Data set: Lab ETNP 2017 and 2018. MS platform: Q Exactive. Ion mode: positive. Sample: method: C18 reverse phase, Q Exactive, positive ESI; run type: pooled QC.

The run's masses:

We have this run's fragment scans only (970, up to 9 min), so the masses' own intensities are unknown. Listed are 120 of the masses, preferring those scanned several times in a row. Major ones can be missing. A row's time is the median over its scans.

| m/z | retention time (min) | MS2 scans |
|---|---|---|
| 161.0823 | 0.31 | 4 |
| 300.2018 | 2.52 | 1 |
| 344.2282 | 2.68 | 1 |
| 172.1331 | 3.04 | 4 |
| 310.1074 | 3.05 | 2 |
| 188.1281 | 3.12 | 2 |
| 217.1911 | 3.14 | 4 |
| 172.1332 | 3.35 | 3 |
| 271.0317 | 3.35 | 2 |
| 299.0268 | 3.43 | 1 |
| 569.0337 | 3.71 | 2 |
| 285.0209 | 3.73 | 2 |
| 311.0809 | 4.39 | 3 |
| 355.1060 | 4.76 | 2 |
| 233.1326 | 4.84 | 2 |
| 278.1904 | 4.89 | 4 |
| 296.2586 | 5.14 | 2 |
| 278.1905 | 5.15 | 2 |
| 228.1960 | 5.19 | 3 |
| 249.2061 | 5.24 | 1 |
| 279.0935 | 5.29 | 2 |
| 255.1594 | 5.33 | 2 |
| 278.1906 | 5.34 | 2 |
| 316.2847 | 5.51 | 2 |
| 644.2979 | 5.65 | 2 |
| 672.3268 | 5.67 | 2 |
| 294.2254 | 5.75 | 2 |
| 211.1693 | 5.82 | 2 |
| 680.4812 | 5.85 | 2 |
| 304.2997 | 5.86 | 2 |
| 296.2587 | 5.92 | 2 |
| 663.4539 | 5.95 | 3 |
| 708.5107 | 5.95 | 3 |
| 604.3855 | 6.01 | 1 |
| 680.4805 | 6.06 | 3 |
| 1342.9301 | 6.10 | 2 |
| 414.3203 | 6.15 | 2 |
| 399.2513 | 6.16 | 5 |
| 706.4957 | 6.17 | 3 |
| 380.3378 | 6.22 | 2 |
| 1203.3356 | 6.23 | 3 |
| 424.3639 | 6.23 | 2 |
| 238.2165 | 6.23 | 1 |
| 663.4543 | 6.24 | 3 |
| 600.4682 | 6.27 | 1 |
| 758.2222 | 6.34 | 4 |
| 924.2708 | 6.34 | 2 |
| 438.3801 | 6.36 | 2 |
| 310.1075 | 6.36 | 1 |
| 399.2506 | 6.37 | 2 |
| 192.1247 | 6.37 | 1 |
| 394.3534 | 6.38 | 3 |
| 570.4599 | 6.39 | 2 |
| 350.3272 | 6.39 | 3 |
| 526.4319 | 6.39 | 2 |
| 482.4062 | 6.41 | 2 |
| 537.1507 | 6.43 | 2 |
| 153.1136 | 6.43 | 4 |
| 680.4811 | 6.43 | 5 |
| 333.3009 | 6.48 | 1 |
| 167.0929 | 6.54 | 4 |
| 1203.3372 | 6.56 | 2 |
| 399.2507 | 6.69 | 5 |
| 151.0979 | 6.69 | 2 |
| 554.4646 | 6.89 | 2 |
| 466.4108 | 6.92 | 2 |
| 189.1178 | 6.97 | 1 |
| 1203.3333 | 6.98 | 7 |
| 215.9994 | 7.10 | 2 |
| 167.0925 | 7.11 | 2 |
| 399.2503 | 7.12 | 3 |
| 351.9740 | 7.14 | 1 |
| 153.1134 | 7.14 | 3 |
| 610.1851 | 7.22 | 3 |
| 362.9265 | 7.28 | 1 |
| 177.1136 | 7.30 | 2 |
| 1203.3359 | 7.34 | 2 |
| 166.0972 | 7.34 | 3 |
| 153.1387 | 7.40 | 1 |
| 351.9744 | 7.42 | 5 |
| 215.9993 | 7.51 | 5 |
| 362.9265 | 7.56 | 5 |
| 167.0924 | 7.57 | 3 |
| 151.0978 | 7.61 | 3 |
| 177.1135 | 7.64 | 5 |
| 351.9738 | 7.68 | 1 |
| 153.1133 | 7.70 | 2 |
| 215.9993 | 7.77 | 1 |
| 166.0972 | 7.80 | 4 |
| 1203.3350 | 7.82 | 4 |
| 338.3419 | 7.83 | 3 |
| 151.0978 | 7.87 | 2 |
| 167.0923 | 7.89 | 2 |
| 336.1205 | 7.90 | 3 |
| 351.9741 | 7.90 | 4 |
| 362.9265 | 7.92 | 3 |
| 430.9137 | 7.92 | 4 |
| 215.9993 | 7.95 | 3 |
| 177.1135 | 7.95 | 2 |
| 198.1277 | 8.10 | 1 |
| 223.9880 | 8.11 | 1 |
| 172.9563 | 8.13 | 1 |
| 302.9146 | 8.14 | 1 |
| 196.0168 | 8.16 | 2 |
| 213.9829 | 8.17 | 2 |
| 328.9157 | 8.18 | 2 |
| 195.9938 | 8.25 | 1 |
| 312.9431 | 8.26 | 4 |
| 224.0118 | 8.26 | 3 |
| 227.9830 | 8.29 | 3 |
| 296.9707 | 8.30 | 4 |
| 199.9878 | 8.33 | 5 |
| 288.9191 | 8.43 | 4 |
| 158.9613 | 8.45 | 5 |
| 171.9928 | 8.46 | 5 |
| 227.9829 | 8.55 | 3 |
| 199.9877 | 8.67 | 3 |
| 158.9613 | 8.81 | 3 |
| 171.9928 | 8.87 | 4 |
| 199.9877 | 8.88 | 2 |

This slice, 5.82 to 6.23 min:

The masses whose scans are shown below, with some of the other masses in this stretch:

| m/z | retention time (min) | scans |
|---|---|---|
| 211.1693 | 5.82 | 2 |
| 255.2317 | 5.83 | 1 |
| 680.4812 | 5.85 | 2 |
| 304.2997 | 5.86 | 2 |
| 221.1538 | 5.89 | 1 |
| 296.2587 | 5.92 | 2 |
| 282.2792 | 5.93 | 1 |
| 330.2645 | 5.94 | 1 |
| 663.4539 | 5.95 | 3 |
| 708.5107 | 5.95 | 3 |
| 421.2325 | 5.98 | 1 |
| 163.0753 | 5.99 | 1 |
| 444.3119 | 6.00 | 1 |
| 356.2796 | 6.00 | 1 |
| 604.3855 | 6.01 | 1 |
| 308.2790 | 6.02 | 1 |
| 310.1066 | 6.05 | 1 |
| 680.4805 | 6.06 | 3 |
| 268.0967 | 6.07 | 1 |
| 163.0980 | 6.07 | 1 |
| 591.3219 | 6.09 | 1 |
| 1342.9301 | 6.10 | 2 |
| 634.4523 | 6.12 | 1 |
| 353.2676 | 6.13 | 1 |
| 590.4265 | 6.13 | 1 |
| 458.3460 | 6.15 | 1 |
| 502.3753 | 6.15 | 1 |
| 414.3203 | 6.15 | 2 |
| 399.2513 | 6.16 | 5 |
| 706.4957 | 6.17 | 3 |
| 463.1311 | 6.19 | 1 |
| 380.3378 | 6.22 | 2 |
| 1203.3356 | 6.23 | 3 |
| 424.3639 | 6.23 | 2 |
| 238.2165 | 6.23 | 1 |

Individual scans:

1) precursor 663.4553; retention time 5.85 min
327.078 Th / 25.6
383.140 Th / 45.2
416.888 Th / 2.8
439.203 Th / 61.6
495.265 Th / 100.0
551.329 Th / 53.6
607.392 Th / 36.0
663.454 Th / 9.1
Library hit: Tris(2,4-di-tert-butylphenyl)phosphate; C42H63O4P; [M+H]+; CC(C)(C)c1ccc(OP(=O)(Oc2ccc(C(C)(C)C)cc2C(C)(C)C)Oc2ccc(C(C)(C)C)cc2C(C)(C)C)c(C(C)(C)C)c1.
Fragment ions:
663.454 C42H64O4P+ precursor
607.392 C38H56O4P+ loss of C4H8
551.329 C34H48O4P+ loss of C8H16
495.265 C30H40O4P+ loss of C12H24
439.203 C26H32O4P+
383.140 C22H24O4P+

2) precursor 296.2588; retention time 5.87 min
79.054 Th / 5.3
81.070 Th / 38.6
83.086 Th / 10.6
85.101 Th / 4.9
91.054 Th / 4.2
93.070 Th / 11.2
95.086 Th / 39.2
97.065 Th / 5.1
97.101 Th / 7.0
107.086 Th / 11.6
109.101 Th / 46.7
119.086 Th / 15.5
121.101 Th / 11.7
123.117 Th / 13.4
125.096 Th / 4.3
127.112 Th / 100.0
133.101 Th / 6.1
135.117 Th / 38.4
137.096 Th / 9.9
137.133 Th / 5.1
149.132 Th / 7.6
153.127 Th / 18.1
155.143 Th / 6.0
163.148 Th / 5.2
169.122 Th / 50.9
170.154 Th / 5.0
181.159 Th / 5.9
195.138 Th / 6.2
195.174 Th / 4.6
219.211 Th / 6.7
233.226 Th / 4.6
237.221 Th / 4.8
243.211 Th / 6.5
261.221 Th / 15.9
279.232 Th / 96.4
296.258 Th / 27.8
The ion is C18H34NO2+. Confidence 0.98.
Fragment ions:
296.258 C18H34NO2+ precursor
279.232 C18H31O2+ loss of NH3
261.221 C18H29O+ loss of H2O + NH3
243.211 C18H27+ loss of 2 H2O + NH3
237.221 C16H29O+ loss of C2H5NO
233.226 C17H29+ loss of CH5NO2
219.211 C16H27+ loss of C2H7NO2
195.174 C13H23O+ loss of C5H11NO
195.138 C12H19O2+ loss of C6H15N
181.159 C12H21O+ loss of C6H13NO
170.154 C10H20NO+ loss of C8H14O
169.122 C10H17O2+ loss of C8H17N
163.148 C12H19+ loss of C6H15NO2
155.143 C10H19O+ loss of C8H15NO
153.127 C10H17O+ loss of C8H17NO
149.132 C11H17+ loss of C7H17NO2
137.133 C10H17+ loss of C8H17NO2
137.096 C9H13O+ loss of C9H21NO
135.117 C10H15+ loss of C8H19NO2
133.101 C10H13+
127.112 C8H15O+ loss of C10H19NO
125.096 C8H13O+ loss of C10H21NO
123.117 C9H15+ loss of C9H19NO2
121.101 C9H13+ loss of C9H21NO2
119.086 C9H11+
109.101 C8H13+ loss of C10H21NO2
107.086 C8H11+ loss of C10H23NO2
97.101 C7H13+ loss of C11H21NO2
97.065 C6H9O+ loss of C12H25NO
95.086 C7H11+
93.070 C7H9+
91.054 C7H7+
85.101 C6H13+
83.086 C6H11+
81.070 C6H9+
79.054 C6H7+

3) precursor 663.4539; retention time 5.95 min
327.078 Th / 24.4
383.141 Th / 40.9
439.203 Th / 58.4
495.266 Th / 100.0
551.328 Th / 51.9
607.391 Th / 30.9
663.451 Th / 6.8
Neutral formula C42H63O4P ([M+H]+); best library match Tris(2,4-di-tert-butylphenyl)phosphate, SMILES CC(C)(C)c1ccc(OP(=O)(Oc2ccc(C(C)(C)C)cc2C(C)(C)C)Oc2ccc(C(C)(C)C)cc2C(C)(C)C)c(C(C)(C)C)c1.
Fragment ions:
663.451 C42H64O4P+ precursor
607.391 C38H56O4P+ loss of C4H8
551.328 C34H48O4P+ loss of C8H16
495.266 C30H40O4P+ loss of C12H24
439.203 C26H32O4P+
383.141 C22H24O4P+

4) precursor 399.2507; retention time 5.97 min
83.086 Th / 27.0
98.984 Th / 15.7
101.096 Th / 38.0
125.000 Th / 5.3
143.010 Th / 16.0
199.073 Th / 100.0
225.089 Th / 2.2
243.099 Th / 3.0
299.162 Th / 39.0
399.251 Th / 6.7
Tri(butoxyethyl)phosphate, C18H39O7P, [M+H]+, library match (level 2). SMILES CCCCOCCOP(=O)(OCCOCCCC)OCCOCCCC.
Fragment ions:
399.251 C18H40O7P+ precursor
299.162 C12H28O6P+ loss of C6H12O
243.099 C8H20O6P+ loss of C10H20O
225.089 C8H18O5P+ loss of C10H22O2
199.073 C6H16O5P+
143.010 C2H8O5P+
125.000 C2H6O4P+
101.096 C6H13O+
98.984 H4O4P+
83.086 C6H11+

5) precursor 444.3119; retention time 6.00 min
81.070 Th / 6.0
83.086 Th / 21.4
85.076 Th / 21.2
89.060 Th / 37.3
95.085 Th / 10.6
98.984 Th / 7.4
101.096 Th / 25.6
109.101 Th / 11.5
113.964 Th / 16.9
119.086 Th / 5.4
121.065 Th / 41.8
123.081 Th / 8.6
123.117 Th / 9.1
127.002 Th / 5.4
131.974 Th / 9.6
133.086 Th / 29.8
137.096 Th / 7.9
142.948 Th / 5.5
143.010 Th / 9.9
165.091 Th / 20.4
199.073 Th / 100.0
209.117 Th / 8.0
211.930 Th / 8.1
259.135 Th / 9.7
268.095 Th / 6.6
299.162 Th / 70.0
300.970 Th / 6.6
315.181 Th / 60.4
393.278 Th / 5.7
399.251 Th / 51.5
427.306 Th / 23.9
Fragments with one fitting formula: 137.096 C9H13O+, 133.086 C6H13O3+, 127.002 C5H3O4+, 123.117 C9H15+, 123.081 C8H11O+, 121.065 C8H9O+, 119.086 C9H11+, 109.101 C8H13+, 101.096 C6H13O+, 95.085 C7H11+, 89.060 C4H9O2+, 85.076 C4H9N2+, 83.086 C6H11+, 81.070 C6H9+. Possible markers: 133.086 (polyethylene glycol unit), 89.060 (polyethylene glycol unit).

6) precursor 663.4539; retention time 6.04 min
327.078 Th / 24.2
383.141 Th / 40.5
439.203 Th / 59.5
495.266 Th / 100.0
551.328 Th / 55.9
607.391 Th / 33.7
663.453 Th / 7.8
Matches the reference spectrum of Tris(2,4-di-tert-butylphenyl)phosphate. Formula C42H63O4P, ion [M+H]+, structure CC(C)(C)c1ccc(OP(=O)(Oc2ccc(C(C)(C)C)cc2C(C)(C)C)Oc2ccc(C(C)(C)C)cc2C(C)(C)C)c(C(C)(C)C)c1.
Fragment ions:
663.453 C42H64O4P+ precursor
607.391 C38H56O4P+ loss of C4H8
551.328 C34H48O4P+ loss of C8H16
495.266 C30H40O4P+ loss of C12H24
439.203 C26H32O4P+
383.141 C22H24O4P+

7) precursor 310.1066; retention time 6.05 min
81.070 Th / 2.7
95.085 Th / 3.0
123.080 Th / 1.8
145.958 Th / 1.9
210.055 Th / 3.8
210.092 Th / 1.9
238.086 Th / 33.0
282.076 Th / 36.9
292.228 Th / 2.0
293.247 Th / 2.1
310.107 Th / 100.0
Best ion formula, uncertain: C18H16NO4+. Confidence 0.58.
Fragment ions:
310.107 C18H16NO4+ precursor
282.076 C16H12NO4+ loss of C2H4
238.086 C15H12NO2+ loss of C3H4O2
210.092 C14H12NO+ loss of C4H4O3
210.055 C13H8NO2+ loss of C5H8O2
123.080 C8H11O+ loss of C10H5NO3
81.070 C6H9+

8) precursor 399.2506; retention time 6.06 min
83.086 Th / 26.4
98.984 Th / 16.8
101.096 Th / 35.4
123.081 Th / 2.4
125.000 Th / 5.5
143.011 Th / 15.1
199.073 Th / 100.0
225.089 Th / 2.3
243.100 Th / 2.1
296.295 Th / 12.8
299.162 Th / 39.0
Tri(butoxyethyl)phosphate, C18H39O7P, [M+H]+, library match (level 2). SMILES CCCCOCCOP(=O)(OCCOCCCC)OCCOCCCC.
Fragment ions:
299.162 C12H28O6P+ loss of C6H12O
243.100 C8H20O6P+ loss of C10H20O
225.089 C8H18O5P+ loss of C10H22O2
199.073 C6H16O5P+
143.011 C2H8O5P+
125.000 C2H6O4P+
101.096 C6H13O+
98.984 H4O4P+
83.086 C6H11+

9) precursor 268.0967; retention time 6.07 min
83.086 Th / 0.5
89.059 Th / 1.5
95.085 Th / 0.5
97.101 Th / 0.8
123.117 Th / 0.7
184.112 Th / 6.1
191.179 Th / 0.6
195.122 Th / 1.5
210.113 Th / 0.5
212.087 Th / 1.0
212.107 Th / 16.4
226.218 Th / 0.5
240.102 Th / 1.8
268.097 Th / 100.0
The ion is C16H14NO3+. Confidence 0.99. Likely class: Coumarins and derivatives.
Fragment ions:
268.097 C16H14NO3+ precursor
240.102 C15H14NO2+ loss of CO
212.107 C14H14NO+ loss of C2O2
184.112 C13H14N+ loss of C3O3

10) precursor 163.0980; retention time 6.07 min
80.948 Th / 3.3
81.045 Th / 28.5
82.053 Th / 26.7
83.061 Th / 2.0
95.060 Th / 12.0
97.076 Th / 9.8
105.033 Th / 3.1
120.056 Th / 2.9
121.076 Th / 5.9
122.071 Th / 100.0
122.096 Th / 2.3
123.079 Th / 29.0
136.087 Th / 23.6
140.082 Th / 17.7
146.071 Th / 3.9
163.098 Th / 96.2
The ion is C8H11N4+. Confidence 1.00.
Fragment ions:
163.098 C8H11N4+ precursor
136.087 C7H10N3+ loss of HCN
123.079 C6H9N3+•
122.071 C6H8N3+ loss of C2H3N
121.076 C7H9N2+ loss of CH2N2
97.076 C5H9N2+ loss of C3H2N2
95.060 C5H7N2+ loss of C3H4N2
81.045 C4H5N2+ loss of C4H6N2

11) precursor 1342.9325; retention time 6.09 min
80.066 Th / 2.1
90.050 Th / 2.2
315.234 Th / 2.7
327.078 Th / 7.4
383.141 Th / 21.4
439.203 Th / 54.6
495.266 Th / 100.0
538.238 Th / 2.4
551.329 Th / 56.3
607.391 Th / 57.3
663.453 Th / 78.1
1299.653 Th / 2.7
The ion is C84H130NO8P2+. Another ion of the same compound would help confirm this. Much of the strong signal is not assigned to this ion.

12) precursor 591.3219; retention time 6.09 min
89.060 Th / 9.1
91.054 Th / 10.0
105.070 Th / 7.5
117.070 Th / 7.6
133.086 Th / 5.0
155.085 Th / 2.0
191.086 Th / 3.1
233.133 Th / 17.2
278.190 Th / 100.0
Best ion formula, uncertain: C38H43N2O4+. Confidence 0.71.
Fragment ions:
278.190 C20H24N+
233.133 C18H17+
117.070 C9H9+
105.070 C8H9+
91.054 C7H7+

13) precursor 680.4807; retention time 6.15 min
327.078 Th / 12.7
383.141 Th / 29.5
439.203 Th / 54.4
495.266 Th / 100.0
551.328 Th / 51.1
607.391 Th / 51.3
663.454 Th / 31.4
Likely Tris(2,4-di-tert-butylphenyl)phosphate, CC(C)(C)c1ccc(OP(=O)(Oc2ccc(C(C)(C)C)cc2C(C)(C)C)Oc2ccc(C(C)(C)C)cc2C(C)(C)C)c(C(C)(C)C)c1 (C42H63O4P, [M+NH4]+). Confidence 0.84. Likely class: Organic phosphoric acids and derivatives.
Ranked candidates for C42H63O4P [M+NH4]+:
Tris(2,4-di-tert-butylphenyl)phosphate, CC(C)(C)c1ccc(OP(=O)(Oc2ccc(C(C)(C)C)cc2C(C)(C)C)Oc2ccc(C(C)(C)C)cc2C(C)(C)C)c(C(C)(C)C)c1 0.84
not listed 0.16
Fragment ions:
663.454 C42H64O4P+ loss of NH3
607.391 C38H56O4P+ loss of C4H11N
551.328 C34H48O4P+ loss of C8H19N
495.266 C30H40O4P+ loss of C12H27N
439.203 C26H32O4P+
383.141 C22H24O4P+
327.078 C18H16O4P+

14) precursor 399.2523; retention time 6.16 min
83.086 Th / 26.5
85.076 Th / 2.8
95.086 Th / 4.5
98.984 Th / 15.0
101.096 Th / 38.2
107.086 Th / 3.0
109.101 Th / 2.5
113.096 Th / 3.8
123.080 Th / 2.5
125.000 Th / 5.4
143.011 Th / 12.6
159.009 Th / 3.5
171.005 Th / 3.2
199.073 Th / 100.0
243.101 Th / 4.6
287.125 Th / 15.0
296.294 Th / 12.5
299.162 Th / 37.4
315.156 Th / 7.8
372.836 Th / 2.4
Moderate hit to Tri(butoxyethyl)phosphate, CCCCOCCOP(=O)(OCCOCCCC)OCCOCCCC; C18H39O7P as [M+H]+. The formula is firmer than the structure.
Fragment ions:
299.162 C12H28O6P+ loss of C6H12O
199.073 C6H16O5P+
143.011 C2H8O5P+
125.000 C2H6O4P+
101.096 C6H13O+
98.984 H4O4P+
83.086 C6H11+

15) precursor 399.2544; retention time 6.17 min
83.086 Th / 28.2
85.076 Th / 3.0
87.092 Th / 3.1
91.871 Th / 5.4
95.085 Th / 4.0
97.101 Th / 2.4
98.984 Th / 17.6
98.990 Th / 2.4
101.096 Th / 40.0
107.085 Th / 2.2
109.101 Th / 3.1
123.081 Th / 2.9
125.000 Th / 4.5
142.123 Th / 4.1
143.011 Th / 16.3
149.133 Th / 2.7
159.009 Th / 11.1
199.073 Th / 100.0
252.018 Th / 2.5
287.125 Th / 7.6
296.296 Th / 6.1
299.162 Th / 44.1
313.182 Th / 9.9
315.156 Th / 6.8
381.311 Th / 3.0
Best ion formula, uncertain: C25H35O4+. A better scan would help confirm this.

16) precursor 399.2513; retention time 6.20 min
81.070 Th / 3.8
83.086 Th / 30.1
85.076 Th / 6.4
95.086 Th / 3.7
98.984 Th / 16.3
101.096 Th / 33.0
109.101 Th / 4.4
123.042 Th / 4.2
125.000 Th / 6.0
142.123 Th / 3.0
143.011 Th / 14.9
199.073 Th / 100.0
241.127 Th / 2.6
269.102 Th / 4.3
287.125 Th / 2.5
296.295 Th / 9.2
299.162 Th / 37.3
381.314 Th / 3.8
[M+H]+ of C18H39O7P. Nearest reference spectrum Tri(butoxyethyl)phosphate, CCCCOCCOP(=O)(OCCOCCCC)OCCOCCCC; the fit is partial, so an isomer is as likely.
Fragment ions:
299.162 C12H28O6P+ loss of C6H12O
199.073 C6H16O5P+
143.011 C2H8O5P+
125.000 C2H6O4P+
101.096 C6H13O+
98.984 H4O4P+
83.086 C6H11+

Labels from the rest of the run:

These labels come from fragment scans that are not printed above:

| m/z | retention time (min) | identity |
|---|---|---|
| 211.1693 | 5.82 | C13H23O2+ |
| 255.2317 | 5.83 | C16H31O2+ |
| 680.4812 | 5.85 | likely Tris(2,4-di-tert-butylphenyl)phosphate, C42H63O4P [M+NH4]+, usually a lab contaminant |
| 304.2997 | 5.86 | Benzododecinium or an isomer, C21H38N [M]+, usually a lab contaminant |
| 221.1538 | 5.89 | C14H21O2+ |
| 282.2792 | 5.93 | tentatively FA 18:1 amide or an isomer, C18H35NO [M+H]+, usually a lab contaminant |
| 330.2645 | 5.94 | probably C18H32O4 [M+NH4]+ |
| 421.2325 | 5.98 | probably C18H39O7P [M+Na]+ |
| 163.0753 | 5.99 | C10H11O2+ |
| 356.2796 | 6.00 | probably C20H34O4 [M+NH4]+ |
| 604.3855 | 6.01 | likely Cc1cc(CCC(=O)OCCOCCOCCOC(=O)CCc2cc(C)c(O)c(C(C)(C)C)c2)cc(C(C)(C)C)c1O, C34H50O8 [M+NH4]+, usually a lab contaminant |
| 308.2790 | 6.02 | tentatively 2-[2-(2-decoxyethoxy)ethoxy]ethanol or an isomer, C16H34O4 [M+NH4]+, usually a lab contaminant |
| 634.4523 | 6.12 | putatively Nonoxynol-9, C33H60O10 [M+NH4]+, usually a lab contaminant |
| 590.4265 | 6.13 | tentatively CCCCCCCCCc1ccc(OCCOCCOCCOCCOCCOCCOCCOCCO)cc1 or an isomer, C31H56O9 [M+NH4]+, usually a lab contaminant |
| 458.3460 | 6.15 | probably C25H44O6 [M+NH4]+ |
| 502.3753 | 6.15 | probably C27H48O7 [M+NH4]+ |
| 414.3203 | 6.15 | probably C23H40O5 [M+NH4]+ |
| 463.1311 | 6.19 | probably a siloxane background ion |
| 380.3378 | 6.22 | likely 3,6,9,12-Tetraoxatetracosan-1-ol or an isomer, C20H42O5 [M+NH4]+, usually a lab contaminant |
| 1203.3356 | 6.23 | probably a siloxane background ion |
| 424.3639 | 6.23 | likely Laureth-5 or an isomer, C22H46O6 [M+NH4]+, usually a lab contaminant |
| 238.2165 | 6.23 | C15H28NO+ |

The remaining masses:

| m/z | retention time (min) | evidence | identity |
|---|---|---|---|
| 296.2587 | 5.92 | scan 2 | C18H34NO2+ |
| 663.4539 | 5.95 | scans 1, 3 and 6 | putatively Tris(2,4-di-tert-butylphenyl)phosphate, C42H63O4P [M+H]+, usually a lab contaminant |
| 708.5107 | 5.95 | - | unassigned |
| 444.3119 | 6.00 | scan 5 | unassigned |
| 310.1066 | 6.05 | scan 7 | tentatively C18H16NO4+ |
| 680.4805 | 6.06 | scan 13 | likely Tris(2,4-di-tert-butylphenyl)phosphate, C42H63O4P [M+NH4]+, usually a lab contaminant |
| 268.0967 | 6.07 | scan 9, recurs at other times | C16H14NO3+ (perhaps background, or a peak's tail) |
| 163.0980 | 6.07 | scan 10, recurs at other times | C8H11N4+ (perhaps background, or a peak's tail) |
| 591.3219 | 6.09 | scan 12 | tentatively C38H43N2O4+ |
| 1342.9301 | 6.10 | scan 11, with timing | probably [2M+NH4]+ of the molecule that gives 680.4805 (likely Tris(2,4-di-tert-butylphenyl)phosphate), usually a lab contaminant |
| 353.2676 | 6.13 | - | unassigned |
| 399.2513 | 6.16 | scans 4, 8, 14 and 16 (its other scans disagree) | putatively Tri(butoxyethyl)phosphate, C18H39O7P [M+H]+, usually a lab contaminant |
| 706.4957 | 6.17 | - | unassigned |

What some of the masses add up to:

- At 6.06 min, 2 masses probably come from one molecule, likely Tris(2,4-di-tert-butylphenyl)phosphate (C42H63O4P), usually a lab contaminant: 680.4805 [M+NH4]+ and 1342.9301 [2M+NH4]+.